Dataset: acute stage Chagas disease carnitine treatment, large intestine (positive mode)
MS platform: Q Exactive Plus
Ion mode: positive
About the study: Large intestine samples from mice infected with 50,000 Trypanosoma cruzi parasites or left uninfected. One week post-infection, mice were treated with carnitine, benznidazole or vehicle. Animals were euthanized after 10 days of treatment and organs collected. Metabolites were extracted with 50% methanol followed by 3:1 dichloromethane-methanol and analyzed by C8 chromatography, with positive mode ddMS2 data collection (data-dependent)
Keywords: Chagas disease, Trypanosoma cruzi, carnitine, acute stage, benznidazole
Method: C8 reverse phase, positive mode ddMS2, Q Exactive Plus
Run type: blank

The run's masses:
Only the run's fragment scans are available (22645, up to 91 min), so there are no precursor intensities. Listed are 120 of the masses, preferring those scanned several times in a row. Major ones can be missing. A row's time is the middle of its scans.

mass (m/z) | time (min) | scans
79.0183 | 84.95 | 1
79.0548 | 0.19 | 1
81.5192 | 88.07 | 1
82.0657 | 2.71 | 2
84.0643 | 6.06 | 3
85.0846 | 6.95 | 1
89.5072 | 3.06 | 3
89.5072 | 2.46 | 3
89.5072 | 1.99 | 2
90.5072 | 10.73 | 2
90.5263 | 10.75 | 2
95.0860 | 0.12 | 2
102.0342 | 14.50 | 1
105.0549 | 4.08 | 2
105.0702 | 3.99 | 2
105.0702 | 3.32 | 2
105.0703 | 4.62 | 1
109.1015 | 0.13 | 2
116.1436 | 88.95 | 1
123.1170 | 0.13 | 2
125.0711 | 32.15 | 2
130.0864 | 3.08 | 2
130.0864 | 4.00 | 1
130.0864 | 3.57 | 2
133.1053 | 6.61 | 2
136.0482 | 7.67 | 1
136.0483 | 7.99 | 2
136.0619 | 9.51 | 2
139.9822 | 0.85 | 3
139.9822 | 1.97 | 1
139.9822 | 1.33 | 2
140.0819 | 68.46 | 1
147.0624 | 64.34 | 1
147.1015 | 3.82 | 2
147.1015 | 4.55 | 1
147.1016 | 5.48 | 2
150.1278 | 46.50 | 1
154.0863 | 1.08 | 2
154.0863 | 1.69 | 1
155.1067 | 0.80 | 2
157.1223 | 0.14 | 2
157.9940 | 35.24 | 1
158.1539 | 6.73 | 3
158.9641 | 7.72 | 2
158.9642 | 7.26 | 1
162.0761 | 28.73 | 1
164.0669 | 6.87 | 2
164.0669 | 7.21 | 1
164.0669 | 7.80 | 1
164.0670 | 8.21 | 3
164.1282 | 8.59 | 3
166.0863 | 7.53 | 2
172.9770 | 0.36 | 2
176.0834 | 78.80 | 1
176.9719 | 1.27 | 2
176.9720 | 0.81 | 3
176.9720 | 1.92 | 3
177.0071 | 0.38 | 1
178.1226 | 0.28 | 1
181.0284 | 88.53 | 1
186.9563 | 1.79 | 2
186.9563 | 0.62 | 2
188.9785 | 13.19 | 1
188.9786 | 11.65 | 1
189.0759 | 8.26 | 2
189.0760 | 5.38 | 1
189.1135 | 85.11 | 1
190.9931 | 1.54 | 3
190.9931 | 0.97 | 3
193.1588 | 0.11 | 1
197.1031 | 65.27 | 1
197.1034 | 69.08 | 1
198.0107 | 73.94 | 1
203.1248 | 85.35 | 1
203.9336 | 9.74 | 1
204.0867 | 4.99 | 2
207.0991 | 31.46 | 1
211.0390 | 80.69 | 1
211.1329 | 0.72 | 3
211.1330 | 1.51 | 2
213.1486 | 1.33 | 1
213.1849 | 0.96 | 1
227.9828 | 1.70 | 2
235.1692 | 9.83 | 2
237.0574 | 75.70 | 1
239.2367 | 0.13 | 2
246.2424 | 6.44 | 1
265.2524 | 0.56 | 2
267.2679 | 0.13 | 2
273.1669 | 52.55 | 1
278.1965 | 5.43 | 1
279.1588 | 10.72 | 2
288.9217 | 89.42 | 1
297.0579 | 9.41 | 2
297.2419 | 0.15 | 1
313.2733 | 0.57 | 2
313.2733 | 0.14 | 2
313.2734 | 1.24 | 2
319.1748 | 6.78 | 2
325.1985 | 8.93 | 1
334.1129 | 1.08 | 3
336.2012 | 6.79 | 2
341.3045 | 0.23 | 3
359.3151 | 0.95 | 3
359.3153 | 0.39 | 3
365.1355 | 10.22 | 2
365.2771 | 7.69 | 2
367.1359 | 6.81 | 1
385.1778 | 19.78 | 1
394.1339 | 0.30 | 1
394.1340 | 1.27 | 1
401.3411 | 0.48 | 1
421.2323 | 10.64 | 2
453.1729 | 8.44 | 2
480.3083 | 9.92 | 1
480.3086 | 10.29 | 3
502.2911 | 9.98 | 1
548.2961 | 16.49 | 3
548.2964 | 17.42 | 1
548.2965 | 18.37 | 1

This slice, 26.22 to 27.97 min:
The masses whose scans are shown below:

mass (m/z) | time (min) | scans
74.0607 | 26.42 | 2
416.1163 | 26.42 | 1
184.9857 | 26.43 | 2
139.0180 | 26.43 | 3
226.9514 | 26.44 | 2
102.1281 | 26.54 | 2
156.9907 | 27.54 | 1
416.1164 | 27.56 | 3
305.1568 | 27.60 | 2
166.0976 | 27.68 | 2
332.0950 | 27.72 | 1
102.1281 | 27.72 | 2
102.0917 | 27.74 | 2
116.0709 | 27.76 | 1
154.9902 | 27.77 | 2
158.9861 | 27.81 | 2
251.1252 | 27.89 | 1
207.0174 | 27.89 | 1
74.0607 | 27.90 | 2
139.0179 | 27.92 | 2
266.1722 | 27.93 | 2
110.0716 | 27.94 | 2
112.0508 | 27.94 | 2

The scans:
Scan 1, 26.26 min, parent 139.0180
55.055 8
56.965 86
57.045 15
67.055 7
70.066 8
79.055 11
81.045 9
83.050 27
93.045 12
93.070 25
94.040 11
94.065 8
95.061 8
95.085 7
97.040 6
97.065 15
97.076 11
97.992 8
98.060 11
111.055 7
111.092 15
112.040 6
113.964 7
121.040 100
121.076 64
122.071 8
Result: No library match. No formula scored well.

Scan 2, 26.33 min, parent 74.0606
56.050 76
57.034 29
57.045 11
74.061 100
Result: Ion formula probably C3H8NO+.
Ranked candidates for C3H7NO [M+H]+: 2-aminoprop-2-en-1-ol, C=C(N)CO 9%; N-Methylacetamide, CNC(C)=O 8%; Propanamide, CCC(N)=O 7%; Aminoacetone, CC(=O)CN 6%; 3-aminoprop-2-en-1-ol, NC=CCO 6%; other 64%

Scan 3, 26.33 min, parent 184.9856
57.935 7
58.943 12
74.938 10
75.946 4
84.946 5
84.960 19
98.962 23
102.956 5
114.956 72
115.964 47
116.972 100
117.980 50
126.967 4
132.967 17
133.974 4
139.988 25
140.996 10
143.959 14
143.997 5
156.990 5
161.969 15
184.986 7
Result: Reads as inorganic or metal-containing ion.

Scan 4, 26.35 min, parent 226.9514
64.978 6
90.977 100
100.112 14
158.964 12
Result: Reads as salt cluster ion.

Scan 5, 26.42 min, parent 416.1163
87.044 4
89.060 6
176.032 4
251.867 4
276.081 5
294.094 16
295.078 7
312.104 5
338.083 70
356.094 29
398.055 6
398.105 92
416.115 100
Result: Assigned ions: 356.094 C13H19NNaO9+, 295.078 C12H16NaO7+, 176.032 C7H7NNaO3+, 89.060 C4H9O2+. Likely formula C15H23NO11 ([M+Na]+, ion C15H23NNaO11+).
Ranked candidates for C15H23NO11 [M+Na]+: CC(=O)NC1C(O)CC(O)(C(=O)O)OC1C(O)C(COC(C)=O)OC(C)=O 16%; CC(=O)NC1C(O)CC(O)(C(=O)O)OC1C(OC(C)=O)C(O)COC(C)=O 10%; other 74%

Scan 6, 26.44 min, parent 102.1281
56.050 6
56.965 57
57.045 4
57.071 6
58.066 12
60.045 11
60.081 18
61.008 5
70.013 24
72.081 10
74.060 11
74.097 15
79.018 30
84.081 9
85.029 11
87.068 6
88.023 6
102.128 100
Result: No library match. No formula scored well. Losses from the precursor: C2H4 to 74.097, C3H6 to 60.081, C2H7N to 57.071. Fragments with one fitting formula: 74.097 C4H12N+.

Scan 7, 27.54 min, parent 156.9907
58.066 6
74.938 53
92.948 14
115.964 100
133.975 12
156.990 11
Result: Reads as inorganic or metal-containing ion.

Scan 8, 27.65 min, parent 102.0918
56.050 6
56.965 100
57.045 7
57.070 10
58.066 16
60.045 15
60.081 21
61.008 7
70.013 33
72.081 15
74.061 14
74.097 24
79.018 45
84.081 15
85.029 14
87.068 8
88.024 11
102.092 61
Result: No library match. No formula scored well. Losses from the precursor: H2O to 84.081, CO to 74.097, C2H2O to 60.081, C3H6 to 60.045. Fragments with one fitting formula: 84.081 C5H10N+. Commonly read as 84.081 (lysine or pipecolate immonium), though other structures fit.

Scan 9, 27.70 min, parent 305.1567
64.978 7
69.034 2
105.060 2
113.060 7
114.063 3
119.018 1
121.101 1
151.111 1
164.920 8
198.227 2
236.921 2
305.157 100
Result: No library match. No formula scored well. Fragments with one fitting formula: 121.101 C9H13+, 113.060 C6H9O2+.

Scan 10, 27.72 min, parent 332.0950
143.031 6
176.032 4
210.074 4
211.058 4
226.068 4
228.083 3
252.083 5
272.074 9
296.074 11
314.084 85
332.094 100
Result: Tentatively CC(=O)NC1CC(O)(C(=O)O)OC(C(O)C(O)CO)C1O or a related isomer (C11H19NO9, [M+Na]+).

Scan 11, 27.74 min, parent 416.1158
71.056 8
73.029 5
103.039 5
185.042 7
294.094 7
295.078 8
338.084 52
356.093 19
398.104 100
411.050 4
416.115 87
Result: Likely formula C15H23NO11 ([M+Na]+, ion C15H23NNaO11+).

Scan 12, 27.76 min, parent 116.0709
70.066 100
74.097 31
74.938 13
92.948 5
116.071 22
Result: Likely Proline, O=C(O)C1CCCN1 or a close isomer (C5H9NO2, [M+H]+).
Ranked candidates for C5H9NO2 [M+H]+: Proline, O=C(O)C1CCCN1 40%; 2-(prop-1-enylamino)acetic acid, CC=CNCC(=O)O 3%; other 57%

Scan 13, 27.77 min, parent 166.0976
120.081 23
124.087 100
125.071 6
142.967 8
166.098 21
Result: Likely formula C8H11N3O ([M+H]+, ion C8H12N3O+).

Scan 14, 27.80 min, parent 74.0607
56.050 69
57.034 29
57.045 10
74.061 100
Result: Ion formula probably C3H8NO+.
Ranked candidates for C3H7NO [M+H]+: 2-aminoprop-2-en-1-ol, C=C(N)CO 15%; N-Methylacetamide, CNC(C)=O 11%; Propanamide, CCC(N)=O 9%; 3-aminoprop-2-en-1-ol, NC=CCO 8%; Aminoacetone, CC(=O)CN 7%; other 50%

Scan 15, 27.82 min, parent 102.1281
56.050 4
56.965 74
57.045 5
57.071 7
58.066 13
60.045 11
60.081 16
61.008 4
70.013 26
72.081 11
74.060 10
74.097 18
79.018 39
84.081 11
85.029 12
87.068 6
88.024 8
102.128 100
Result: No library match. No formula scored well. Losses from the precursor: C2H4 to 74.097, C3H6 to 60.081. Fragments with one fitting formula: 74.097 C4H12N+, 72.081 C4H10N+.

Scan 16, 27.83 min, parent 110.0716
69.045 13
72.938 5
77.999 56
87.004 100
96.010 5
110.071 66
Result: Likely formula C5H7N3 ([M+H]+, ion C5H8N3+). Much of the strong signal is not assigned to this ion.

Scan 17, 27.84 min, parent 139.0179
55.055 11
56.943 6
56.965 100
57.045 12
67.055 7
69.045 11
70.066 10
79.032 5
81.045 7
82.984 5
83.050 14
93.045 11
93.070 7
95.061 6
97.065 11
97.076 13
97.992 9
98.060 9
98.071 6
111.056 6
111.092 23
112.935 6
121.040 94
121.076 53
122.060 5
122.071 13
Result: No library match. No formula scored well.

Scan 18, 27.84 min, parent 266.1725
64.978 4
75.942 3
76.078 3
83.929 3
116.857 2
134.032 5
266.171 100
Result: Ion formula C13H25NNaO3+; adduct and structure open. This ion alone may not settle the call.

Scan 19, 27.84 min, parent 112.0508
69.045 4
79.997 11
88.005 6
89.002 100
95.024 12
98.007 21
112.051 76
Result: Ion formula probably C4H6N3O+. Much of the strong signal is not assigned to this ion.

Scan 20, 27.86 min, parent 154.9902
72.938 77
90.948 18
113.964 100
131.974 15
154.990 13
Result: Reads as inorganic or metal-containing ion.

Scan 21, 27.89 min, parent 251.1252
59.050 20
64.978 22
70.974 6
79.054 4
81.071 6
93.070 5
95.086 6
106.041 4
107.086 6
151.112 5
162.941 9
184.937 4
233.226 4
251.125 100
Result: Likely formula C12H20O4 ([M+Na]+, ion C12H20NaO4+). This scan alone may not settle the call.

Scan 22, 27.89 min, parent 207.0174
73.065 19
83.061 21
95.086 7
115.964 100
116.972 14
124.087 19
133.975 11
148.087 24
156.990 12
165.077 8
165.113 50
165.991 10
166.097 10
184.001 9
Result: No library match. No formula scored well. Fragments with one fitting formula: 83.061 C4H7N2+.

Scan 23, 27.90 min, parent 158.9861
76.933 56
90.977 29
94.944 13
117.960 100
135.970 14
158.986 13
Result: Reads as inorganic or metal-containing ion.

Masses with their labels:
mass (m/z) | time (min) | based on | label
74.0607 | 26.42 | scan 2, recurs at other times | tentatively C3H8NO+ (perhaps background, or a peak's tail)
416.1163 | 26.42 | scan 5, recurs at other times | probably C15H23NO11 [M+Na]+ (perhaps background, or a peak's tail)
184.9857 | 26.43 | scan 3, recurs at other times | probably an inorganic or metal-containing ion (perhaps background, or a peak's tail)
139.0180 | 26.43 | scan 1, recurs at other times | unassigned (perhaps background, or a peak's tail)
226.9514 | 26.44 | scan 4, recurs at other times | probably a salt cluster ion (perhaps background, or a peak's tail)
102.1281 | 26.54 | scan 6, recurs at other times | unassigned (perhaps background, or a peak's tail)
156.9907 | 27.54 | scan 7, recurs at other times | probably an inorganic or metal-containing ion (perhaps background, or a peak's tail)
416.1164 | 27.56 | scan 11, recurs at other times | probably C15H23NO11 [M+Na]+ (perhaps background, or a peak's tail)
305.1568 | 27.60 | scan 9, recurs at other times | unassigned (perhaps background, or a peak's tail)
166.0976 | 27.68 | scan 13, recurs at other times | probably C8H11N3O [M+H]+ (perhaps background, or a peak's tail)
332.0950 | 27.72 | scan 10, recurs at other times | tentatively CC(=O)NC1CC(O)(C(=O)O)OC(C(O)C(O)CO)C1O or an isomer, C11H19NO9 [M+Na]+ (perhaps background, or a peak's tail)
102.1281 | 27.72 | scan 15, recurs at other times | unassigned (perhaps background, or a peak's tail)
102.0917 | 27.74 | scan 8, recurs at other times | unassigned (perhaps background, or a peak's tail)
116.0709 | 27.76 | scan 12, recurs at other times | likely Proline or an isomer, C5H9NO2 [M+H]+ (perhaps background, or a peak's tail)
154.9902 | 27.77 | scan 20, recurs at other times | probably an inorganic or metal-containing ion (perhaps background, or a peak's tail)
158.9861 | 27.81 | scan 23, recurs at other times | probably an inorganic or metal-containing ion (perhaps background, or a peak's tail)
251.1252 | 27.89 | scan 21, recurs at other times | probably C12H20O4 [M+Na]+ (perhaps background, or a peak's tail)
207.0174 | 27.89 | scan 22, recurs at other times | unassigned (perhaps background, or a peak's tail)
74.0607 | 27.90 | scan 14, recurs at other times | tentatively C3H8NO+ (perhaps background, or a peak's tail)
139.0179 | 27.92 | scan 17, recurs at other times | unassigned (perhaps background, or a peak's tail)
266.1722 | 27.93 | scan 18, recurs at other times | probably C13H25NNaO3+ (perhaps background, or a peak's tail)
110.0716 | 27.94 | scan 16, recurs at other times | probably C5H7N3 [M+H]+ (the spectrum may be mixed) (perhaps background, or a peak's tail)
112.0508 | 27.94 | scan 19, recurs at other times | tentatively C4H6N3O+ (the spectrum may be mixed) (perhaps background, or a peak's tail)